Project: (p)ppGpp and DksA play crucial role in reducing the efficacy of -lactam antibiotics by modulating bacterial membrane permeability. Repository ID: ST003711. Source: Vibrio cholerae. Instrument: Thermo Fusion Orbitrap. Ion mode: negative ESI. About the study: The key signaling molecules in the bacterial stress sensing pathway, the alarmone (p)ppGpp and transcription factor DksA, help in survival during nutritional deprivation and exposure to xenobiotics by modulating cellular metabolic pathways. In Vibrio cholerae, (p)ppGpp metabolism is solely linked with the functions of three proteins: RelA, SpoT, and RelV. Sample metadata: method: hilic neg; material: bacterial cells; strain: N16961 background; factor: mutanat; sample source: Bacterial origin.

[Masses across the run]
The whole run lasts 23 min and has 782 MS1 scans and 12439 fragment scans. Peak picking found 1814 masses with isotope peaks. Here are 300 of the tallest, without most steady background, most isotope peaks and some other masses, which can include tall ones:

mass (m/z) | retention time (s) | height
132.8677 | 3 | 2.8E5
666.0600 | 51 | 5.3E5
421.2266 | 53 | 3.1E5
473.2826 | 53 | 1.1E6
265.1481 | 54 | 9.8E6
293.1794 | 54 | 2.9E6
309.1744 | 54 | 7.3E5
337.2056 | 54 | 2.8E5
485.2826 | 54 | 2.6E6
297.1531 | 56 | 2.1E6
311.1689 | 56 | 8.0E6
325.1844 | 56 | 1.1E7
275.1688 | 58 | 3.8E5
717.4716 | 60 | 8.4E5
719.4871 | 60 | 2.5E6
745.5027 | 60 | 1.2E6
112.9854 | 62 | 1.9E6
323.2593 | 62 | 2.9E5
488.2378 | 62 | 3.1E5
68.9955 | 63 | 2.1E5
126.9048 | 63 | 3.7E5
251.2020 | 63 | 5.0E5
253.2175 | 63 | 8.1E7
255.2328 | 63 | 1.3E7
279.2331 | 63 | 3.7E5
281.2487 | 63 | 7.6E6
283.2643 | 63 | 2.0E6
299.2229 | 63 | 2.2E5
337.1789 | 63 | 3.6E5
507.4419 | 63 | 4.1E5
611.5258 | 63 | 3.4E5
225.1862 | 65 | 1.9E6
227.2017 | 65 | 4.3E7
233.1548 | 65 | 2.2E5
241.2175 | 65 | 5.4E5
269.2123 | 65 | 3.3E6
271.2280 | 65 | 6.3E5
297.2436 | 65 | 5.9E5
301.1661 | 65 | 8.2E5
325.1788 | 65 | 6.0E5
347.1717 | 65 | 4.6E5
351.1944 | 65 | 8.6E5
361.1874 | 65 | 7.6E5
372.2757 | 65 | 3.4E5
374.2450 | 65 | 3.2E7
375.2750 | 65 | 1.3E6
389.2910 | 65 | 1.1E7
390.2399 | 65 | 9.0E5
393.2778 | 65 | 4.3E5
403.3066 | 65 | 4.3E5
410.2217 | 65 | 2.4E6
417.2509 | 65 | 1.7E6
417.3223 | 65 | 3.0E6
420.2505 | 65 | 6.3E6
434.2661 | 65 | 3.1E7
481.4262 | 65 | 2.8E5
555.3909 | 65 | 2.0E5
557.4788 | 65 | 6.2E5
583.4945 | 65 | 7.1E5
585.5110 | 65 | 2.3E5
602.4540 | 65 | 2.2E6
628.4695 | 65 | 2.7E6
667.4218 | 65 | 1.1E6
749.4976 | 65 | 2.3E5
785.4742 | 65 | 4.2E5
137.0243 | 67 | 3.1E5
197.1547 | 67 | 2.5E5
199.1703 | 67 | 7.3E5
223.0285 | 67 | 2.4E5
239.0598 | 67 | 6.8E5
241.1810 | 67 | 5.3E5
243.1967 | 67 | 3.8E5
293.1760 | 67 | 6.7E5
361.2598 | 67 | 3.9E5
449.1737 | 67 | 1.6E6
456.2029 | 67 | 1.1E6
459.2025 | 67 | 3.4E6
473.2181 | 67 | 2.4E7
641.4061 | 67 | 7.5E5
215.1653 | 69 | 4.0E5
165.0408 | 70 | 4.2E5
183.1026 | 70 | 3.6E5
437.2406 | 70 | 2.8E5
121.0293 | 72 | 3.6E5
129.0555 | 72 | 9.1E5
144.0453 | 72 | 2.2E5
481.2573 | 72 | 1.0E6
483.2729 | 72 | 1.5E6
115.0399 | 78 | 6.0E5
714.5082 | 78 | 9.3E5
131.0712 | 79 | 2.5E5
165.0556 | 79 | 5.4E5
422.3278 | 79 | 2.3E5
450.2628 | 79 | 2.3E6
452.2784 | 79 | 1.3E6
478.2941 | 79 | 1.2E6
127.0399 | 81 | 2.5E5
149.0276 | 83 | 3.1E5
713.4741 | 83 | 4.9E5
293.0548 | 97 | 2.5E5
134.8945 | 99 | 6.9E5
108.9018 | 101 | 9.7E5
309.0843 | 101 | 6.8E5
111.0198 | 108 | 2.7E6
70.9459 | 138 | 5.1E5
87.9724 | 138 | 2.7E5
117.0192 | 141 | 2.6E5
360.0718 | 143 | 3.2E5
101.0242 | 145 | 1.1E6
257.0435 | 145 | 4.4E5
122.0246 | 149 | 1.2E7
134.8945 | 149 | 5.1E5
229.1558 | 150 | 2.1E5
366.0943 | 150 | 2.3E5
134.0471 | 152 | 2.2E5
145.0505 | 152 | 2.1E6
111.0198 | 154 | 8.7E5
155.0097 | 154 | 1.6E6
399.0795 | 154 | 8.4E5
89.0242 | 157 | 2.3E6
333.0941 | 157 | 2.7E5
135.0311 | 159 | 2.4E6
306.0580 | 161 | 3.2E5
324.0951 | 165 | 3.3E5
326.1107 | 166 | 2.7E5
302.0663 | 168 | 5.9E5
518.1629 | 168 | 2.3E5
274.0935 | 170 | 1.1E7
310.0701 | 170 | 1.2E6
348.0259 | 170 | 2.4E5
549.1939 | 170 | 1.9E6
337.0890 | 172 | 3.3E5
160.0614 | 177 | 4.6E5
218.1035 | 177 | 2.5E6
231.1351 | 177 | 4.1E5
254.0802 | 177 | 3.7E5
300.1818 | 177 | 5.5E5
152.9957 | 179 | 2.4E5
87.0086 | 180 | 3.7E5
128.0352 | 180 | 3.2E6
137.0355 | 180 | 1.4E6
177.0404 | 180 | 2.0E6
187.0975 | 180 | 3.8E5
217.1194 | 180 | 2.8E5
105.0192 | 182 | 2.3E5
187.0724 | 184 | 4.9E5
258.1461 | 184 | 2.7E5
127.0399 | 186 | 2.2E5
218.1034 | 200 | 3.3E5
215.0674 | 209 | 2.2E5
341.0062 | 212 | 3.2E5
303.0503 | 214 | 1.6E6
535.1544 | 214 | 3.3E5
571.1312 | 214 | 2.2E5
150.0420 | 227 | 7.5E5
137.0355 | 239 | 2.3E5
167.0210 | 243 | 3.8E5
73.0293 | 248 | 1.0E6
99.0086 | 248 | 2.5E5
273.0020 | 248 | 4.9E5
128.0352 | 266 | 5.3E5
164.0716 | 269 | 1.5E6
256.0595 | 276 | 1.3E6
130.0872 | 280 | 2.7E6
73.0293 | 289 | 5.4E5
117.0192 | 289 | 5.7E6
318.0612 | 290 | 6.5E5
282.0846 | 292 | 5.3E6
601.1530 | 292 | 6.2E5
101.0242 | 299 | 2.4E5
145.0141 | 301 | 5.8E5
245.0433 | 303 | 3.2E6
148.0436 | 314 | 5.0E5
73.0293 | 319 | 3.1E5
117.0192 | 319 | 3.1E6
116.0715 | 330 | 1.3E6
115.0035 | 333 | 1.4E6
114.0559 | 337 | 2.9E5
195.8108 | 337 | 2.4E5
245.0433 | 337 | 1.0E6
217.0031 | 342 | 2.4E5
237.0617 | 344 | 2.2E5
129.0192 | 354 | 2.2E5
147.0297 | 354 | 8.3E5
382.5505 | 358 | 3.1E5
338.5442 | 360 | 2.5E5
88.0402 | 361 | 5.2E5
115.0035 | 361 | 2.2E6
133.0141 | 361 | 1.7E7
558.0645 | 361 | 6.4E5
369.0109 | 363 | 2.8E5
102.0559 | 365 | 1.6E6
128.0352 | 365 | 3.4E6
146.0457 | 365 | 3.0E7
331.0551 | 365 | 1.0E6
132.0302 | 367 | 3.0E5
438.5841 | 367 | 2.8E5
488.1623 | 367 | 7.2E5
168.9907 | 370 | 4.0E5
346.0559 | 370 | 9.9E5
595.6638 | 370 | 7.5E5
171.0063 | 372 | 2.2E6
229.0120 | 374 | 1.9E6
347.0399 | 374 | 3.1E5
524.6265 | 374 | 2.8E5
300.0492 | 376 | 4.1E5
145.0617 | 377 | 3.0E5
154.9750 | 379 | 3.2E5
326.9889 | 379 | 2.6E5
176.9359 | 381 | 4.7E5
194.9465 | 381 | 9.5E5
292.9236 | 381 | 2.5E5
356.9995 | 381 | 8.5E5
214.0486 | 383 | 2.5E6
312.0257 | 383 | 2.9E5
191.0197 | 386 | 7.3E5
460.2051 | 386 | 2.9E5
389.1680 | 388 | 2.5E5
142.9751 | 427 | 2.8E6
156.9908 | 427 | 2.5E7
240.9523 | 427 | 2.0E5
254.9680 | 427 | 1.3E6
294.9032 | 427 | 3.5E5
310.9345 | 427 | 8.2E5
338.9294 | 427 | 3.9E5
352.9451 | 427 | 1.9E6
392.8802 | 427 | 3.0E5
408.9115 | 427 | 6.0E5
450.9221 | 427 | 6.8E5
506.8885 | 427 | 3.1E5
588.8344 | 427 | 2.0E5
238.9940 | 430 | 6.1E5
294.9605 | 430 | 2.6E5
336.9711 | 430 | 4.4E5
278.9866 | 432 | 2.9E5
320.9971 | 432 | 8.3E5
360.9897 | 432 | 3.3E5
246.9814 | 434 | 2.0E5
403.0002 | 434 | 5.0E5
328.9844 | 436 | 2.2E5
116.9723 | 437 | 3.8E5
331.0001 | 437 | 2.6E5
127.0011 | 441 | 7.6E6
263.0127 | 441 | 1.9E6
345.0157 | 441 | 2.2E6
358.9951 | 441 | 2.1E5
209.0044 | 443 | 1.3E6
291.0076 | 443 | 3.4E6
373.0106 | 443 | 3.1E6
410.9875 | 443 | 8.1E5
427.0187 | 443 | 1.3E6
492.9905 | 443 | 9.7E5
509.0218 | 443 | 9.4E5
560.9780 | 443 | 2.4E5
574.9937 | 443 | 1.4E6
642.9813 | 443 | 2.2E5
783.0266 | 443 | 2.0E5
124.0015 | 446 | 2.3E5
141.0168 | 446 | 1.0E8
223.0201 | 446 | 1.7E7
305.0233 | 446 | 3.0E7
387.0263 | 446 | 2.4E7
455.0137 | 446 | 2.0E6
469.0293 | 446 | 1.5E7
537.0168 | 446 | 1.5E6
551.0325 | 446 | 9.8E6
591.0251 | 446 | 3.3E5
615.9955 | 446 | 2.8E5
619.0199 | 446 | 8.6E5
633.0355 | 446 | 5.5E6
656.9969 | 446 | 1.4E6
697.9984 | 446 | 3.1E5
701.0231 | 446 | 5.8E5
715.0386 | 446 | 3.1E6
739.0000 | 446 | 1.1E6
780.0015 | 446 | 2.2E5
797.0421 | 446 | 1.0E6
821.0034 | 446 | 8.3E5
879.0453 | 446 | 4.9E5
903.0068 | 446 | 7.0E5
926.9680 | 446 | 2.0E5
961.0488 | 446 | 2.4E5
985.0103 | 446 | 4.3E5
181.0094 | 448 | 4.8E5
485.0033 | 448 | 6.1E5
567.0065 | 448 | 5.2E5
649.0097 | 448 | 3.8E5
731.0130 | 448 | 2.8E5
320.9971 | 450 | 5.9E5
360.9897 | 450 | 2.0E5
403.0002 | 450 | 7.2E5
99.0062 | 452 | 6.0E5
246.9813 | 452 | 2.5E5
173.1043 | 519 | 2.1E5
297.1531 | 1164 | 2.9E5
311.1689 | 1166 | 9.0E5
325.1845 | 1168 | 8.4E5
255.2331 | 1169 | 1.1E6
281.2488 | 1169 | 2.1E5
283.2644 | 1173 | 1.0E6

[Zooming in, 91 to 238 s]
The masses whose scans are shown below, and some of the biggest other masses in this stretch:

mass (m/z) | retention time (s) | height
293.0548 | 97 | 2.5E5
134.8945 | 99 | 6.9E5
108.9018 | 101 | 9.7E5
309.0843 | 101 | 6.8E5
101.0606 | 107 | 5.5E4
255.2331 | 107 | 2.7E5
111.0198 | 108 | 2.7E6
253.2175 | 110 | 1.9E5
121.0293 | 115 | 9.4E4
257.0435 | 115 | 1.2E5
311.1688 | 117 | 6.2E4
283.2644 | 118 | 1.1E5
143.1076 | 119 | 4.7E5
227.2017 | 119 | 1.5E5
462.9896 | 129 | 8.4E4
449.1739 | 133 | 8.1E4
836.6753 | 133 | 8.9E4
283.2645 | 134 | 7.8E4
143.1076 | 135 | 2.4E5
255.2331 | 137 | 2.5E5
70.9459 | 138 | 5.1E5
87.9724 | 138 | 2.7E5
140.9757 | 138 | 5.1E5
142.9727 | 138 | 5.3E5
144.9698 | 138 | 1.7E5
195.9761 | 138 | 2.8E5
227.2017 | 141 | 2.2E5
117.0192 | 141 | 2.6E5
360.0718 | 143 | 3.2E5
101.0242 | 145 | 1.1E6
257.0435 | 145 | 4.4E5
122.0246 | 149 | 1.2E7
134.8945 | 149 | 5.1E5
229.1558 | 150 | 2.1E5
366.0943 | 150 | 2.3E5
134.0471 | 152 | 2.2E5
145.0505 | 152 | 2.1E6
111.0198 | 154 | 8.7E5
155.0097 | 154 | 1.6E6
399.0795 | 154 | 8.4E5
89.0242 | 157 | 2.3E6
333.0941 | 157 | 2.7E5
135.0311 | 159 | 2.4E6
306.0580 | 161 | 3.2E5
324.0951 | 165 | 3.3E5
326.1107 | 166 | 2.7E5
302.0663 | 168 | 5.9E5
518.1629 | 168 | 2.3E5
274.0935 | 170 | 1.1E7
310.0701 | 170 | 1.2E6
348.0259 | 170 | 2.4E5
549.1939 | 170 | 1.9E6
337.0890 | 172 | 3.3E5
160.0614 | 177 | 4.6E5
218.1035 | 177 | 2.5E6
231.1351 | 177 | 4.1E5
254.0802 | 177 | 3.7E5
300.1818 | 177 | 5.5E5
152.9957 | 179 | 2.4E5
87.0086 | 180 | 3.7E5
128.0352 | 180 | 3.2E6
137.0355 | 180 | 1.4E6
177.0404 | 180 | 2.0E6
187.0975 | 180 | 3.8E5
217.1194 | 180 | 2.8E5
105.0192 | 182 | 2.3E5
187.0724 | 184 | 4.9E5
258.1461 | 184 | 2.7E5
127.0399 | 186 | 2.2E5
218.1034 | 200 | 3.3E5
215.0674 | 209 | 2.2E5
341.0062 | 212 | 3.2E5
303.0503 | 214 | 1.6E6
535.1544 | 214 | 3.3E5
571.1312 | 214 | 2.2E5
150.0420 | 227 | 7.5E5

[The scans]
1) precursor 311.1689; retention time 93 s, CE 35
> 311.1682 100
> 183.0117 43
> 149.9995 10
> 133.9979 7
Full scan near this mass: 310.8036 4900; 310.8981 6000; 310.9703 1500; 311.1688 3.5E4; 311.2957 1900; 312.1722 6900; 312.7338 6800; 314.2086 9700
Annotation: C17H27O3S-; most likely C17H28O3S as [M-H]-. No structure assigned.
Peaks:
  m/z 311.1682 C17H27O3S- (precursor)
  m/z 183.0117 C8H7O3S-
Structure candidates for C17H28O3S [M-H]-, most likely first:
  0.28 C11-LAS, CCCCCCC(CCCC)c1ccc(S(=O)(=O)O)cc1
  0.14 4-undecan-3-ylbenzenesulfonic acid, CCCCCCCCC(CC)c1ccc(S(=O)(=O)O)cc1
  0.06 4-undecylbenzenesulfonic acid, CCCCCCCCCCCc1ccc(S(=O)(=O)O)cc1
  0.52 something else

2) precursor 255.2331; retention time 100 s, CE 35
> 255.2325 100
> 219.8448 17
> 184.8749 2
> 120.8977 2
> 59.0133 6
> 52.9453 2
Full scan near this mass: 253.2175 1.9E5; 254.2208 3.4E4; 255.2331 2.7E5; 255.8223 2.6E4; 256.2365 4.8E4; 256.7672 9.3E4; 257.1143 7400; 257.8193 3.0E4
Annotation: C16H31O2-; most likely C16H32O2 as [M-H]-. No structure assigned.

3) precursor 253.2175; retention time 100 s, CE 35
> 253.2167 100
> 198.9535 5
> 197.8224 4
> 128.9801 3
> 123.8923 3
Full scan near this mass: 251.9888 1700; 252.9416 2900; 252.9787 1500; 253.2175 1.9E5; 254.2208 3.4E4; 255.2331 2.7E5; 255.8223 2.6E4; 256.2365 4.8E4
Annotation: Tentative composition C16H29O2-.

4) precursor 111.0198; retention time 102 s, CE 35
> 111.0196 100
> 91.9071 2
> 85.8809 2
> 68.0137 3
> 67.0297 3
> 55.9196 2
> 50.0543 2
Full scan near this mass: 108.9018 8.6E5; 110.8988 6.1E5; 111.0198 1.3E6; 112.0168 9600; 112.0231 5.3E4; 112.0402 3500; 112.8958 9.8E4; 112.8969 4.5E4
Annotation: Ion formula C4H3N2O2-; adduct and structure open.

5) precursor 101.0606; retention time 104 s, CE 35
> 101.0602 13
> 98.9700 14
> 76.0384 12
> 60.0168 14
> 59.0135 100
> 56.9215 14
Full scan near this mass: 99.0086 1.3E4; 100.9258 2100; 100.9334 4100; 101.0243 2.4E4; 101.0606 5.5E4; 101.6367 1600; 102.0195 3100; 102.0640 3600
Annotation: C5H9O2-; most likely C5H10O2 as [M-H]-. No structure assigned.
Peaks:
  m/z 101.0602 C5H9O2- (precursor)
  m/z 59.0135 C2H3O2- loss of C3H6

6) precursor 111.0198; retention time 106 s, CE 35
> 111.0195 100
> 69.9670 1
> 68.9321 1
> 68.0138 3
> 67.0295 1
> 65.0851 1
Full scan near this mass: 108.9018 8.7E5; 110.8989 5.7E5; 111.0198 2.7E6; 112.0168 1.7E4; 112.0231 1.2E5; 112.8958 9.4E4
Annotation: Ion formula C4H3N2O2-; adduct and structure open.
Peaks:
  m/z 111.0195 C4H3N2O2- (precursor)
  m/z 68.0138 C3H2NO- loss of HNCO
  m/z 67.0295 C3H3N2- loss of CO2

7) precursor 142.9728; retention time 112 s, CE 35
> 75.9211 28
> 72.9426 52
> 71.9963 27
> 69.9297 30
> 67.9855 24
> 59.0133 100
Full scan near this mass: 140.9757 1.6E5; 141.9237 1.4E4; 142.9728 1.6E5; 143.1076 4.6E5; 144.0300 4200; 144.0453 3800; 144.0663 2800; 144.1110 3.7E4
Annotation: Likely inorganic or metal-containing ion. The spectrum may be mixed.

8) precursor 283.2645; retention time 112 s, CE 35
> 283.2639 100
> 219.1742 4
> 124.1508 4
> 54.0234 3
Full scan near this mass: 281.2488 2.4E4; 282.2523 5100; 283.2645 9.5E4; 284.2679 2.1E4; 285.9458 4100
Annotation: Tentative composition C18H35O2-.

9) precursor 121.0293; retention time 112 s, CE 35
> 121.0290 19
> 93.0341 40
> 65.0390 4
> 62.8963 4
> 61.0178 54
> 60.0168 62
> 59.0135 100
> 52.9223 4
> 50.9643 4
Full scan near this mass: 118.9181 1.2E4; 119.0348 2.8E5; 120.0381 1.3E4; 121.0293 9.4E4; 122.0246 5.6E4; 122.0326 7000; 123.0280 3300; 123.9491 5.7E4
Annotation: C7H5O2-; most likely C7H6O2 as [M-H]-. No structure assigned.

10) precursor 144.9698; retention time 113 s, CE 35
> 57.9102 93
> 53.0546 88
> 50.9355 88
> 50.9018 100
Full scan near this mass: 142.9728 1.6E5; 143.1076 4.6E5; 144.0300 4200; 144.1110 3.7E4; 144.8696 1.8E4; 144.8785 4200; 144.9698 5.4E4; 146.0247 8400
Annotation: Likely inorganic or metal-containing ion.

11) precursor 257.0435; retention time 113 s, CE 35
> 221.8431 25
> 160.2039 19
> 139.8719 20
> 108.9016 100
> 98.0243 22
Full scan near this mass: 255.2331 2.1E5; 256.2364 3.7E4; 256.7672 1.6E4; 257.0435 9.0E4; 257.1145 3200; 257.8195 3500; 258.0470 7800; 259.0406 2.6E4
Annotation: Likely inorganic or metal-containing ion. This scan alone may not settle the call.

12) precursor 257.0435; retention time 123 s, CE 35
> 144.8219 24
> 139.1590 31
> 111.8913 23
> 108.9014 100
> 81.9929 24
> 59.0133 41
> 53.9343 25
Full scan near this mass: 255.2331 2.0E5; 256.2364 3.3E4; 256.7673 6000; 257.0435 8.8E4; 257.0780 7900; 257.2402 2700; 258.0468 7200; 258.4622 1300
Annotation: Likely inorganic or metal-containing ion. This scan alone may not settle the call.

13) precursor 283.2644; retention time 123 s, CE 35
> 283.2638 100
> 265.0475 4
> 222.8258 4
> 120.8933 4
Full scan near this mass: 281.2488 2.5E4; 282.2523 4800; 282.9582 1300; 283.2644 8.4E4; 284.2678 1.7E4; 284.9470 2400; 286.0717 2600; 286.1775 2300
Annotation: Tentative composition C18H35O2-.

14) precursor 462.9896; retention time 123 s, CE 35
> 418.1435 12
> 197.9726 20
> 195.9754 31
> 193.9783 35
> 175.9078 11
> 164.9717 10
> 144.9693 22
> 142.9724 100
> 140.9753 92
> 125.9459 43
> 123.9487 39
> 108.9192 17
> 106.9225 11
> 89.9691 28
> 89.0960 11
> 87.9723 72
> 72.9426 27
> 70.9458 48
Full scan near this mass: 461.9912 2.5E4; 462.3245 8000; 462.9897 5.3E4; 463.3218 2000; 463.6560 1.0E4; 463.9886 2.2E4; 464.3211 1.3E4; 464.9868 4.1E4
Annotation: Likely inorganic or metal-containing ion.

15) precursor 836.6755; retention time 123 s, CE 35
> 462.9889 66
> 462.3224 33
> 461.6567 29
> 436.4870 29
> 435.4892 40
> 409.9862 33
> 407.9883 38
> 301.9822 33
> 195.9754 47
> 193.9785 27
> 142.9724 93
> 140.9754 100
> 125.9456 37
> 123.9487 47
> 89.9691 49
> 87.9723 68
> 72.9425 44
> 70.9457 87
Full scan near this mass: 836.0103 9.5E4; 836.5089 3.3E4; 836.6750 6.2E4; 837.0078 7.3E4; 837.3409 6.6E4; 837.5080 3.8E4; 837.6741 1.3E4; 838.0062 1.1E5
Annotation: Likely multiply charged ion. Another ion of the same compound would help confirm this. The spectrum may be mixed.

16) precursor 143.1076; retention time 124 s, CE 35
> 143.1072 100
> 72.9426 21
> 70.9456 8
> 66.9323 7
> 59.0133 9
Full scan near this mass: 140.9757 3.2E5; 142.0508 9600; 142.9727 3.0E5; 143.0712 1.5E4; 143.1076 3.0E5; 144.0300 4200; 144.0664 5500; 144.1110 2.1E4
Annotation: Tentative composition C8H15O2-. The spectrum may be mixed.

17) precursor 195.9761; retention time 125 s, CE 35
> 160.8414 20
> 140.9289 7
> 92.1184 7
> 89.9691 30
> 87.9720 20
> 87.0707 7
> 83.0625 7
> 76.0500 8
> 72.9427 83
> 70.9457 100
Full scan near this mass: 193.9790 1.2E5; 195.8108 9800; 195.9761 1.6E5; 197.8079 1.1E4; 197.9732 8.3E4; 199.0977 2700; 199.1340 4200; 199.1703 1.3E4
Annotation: Likely inorganic or metal-containing ion.

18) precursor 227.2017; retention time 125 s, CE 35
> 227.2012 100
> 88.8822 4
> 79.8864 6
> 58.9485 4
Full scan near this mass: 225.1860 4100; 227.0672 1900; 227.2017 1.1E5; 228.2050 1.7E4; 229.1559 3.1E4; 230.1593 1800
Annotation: Tentative composition C14H27O2-.

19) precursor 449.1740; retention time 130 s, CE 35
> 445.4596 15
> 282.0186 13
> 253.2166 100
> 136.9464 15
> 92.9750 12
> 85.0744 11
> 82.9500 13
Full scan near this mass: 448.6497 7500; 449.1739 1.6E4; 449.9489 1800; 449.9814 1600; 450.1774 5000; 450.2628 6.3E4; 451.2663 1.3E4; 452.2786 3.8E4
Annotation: Tentative composition C24H30ClO6-.

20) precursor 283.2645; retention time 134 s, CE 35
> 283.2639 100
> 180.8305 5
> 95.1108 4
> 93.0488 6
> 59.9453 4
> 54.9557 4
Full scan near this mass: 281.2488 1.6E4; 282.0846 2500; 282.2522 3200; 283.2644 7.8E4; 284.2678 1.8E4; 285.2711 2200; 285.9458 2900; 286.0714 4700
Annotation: Tentative composition C18H35O2-.

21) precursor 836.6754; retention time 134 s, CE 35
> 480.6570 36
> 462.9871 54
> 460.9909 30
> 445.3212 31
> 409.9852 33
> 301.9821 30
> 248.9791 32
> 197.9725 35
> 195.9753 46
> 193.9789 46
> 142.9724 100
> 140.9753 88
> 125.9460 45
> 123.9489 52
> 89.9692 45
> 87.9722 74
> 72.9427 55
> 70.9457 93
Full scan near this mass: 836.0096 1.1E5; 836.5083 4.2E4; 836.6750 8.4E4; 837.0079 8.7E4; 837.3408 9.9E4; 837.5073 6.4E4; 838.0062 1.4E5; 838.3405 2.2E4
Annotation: Likely multiply charged ion. Another ion of the same compound would help confirm this. The spectrum may be mixed.

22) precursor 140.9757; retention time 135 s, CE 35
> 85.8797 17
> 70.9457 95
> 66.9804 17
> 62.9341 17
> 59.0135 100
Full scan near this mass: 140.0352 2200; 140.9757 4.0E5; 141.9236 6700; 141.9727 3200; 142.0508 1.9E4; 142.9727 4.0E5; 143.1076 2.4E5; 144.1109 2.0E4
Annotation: Likely inorganic or metal-containing ion.

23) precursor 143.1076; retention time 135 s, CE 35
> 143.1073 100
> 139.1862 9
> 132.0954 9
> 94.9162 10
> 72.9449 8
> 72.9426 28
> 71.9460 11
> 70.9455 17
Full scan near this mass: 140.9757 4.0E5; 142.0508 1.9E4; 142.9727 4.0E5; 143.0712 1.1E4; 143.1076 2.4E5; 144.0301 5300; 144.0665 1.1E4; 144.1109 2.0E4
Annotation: Ion formula C8H15O2-; adduct and structure open. This scan alone may not settle the call. The spectrum may be mixed.

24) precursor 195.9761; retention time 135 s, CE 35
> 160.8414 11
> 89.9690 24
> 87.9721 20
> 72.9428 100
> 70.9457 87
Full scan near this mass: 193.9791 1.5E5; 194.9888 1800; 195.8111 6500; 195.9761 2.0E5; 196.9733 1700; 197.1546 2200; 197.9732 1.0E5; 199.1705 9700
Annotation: Likely inorganic or metal-containing ion.

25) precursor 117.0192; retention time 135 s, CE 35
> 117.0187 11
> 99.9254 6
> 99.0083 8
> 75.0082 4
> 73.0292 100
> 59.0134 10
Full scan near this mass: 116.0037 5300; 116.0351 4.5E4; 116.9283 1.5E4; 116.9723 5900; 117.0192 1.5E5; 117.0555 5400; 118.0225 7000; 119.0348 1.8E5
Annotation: Likely Succinic acid, O=C(O)CCC(=O)O (C4H6O4, [M-H]-).
Peaks:
  m/z 117.0187 C4H5O4- (precursor)
  m/z 99.0083 C4H3O3- loss of H2O
  m/z 73.0292 C3H5O2- loss of CO2
  m/z 59.0134 C2H3O2- acetate or sugar cross-ring ion
Structure candidates for C4H6O4 [M-H]-, most likely first:
  0.72 Succinic acid, O=C(O)CCC(=O)O
  0.28 something else

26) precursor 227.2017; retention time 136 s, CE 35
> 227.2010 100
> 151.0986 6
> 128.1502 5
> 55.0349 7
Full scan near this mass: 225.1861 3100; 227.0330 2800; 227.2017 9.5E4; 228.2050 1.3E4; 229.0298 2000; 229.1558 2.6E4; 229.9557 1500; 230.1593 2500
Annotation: Tentative composition C14H27O2-.

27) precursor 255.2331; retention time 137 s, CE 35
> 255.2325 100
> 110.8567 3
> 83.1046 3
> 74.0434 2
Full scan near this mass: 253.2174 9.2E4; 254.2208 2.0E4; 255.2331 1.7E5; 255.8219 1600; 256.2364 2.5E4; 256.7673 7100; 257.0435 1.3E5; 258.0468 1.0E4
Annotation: Tentative composition C16H31O2-.

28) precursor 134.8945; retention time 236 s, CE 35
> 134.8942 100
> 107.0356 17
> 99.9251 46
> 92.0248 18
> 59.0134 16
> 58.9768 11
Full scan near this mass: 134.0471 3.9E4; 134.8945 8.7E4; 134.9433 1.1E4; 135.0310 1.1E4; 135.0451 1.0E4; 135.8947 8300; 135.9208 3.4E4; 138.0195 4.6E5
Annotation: Unassigned.

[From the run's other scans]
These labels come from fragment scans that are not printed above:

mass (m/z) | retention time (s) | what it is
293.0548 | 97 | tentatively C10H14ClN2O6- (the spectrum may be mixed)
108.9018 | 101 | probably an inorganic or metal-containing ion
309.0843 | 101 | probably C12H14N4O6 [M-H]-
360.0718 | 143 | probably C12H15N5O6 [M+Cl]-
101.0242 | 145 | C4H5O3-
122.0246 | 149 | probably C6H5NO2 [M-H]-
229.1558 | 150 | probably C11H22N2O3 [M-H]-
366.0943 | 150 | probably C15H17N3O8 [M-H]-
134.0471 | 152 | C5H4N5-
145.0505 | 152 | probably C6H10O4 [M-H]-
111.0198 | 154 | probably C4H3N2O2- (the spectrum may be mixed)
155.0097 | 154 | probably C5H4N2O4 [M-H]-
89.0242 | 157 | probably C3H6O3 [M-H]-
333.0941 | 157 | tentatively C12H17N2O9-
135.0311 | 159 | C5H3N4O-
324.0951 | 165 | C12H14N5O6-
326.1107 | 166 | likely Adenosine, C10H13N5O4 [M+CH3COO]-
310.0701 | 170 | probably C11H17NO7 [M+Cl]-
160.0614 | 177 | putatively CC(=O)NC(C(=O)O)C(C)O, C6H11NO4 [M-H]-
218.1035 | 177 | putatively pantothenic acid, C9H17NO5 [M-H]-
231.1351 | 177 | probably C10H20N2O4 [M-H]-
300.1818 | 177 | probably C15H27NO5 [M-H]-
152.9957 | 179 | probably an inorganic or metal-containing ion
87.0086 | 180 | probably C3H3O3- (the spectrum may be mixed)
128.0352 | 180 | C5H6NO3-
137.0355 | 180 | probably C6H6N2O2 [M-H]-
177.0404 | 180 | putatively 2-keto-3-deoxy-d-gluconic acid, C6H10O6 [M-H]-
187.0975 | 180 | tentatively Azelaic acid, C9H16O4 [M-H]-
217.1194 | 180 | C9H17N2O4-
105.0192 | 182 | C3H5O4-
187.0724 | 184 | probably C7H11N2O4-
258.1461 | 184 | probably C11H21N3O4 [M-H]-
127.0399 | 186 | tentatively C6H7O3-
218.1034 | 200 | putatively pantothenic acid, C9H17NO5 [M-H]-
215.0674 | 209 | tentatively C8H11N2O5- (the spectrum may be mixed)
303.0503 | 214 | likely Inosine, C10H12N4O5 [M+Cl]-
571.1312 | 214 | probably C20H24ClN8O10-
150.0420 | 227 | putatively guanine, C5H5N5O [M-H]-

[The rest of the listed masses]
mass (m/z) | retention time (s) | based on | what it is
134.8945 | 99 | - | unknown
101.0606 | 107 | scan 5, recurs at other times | probably C5H10O2 [M-H]- (perhaps background, or a peak's tail)
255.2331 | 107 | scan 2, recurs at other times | probably C16H32O2 [M-H]- (perhaps background, or a peak's tail)
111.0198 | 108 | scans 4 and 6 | probably C4H3N2O2-
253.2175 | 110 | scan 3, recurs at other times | tentatively C16H29O2- (perhaps background, or a peak's tail)
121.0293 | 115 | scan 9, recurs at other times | probably C7H6O2 [M-H]- (perhaps background, or a peak's tail)
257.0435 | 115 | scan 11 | probably an inorganic or metal-containing ion
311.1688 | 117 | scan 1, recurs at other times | probably C17H28O3S [M-H]- (perhaps background, or a peak's tail)
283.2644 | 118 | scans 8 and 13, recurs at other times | tentatively C18H35O2- (perhaps background, or a peak's tail)
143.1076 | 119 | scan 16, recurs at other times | tentatively C8H15O2- (the spectrum may be mixed) (perhaps background, or a peak's tail)
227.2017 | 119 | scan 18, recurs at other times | tentatively C14H27O2- (perhaps background, or a peak's tail)
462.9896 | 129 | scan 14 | probably an inorganic or metal-containing ion
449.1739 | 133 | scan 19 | tentatively C24H30ClO6-
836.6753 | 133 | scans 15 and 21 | probably a multiply charged ion
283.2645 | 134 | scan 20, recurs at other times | tentatively C18H35O2- (perhaps background, or a peak's tail)
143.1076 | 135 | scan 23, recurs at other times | probably C8H15O2- (the spectrum may be mixed) (perhaps background, or a peak's tail)
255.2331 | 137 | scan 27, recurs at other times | tentatively C16H31O2- (perhaps background, or a peak's tail)
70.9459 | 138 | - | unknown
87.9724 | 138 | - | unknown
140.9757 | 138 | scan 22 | probably an inorganic or metal-containing ion
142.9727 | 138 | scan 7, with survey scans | probably an isotope peak of 140.9757
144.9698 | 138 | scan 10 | probably an inorganic or metal-containing ion
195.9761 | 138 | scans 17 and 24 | probably an inorganic or metal-containing ion
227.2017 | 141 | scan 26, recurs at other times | tentatively C14H27O2- (perhaps background, or a peak's tail)
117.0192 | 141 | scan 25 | likely Succinic acid, C4H6O4 [M-H]-
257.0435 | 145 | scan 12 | probably an inorganic or metal-containing ion
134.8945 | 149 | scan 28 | unknown
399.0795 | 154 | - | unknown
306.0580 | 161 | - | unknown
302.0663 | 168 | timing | probably [M+Cl]- of the molecule that gives 326.1107 (likely Adenosine)
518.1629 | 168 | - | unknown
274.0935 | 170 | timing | probably [M-H]- of the molecule that gives 310.0701 (C11H17NO7)
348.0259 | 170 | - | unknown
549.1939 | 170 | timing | probably [2M-H]- of the molecule that gives 310.0701 (C11H17NO7)
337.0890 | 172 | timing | probably [M+NO3]- of the molecule that gives 310.0701 (C11H17NO7)
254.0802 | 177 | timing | probably [M+Cl]- of the molecule that gives 218.1035 (putatively pantothenic acid)
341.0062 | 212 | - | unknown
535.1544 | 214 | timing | probably [2M-H]- of the molecule that gives 303.0503 (likely Inosine)

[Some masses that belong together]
- At 166 s, 2 masses probably come from one molecule, likely Adenosine (C10H13N5O4): 326.1107 [M+CH3COO]- and 302.0663 [M+Cl]-.
- At 170 s, 4 masses probably come from one molecule, C11H17NO7: 310.0701 [M+Cl]-, 274.0935 [M-H]-, 337.0890 [M+NO3]- and 549.1939 [2M-H]-.
- At 177 s, 2 masses probably come from one molecule, putatively pantothenic acid (C9H17NO5): 218.1035 [M-H]- and 254.0802 [M+Cl]-.
- At 214 s, 2 masses probably come from one molecule, likely Inosine (C10H12N4O5): 303.0503 [M+Cl]- and 535.1544 [2M-H]-.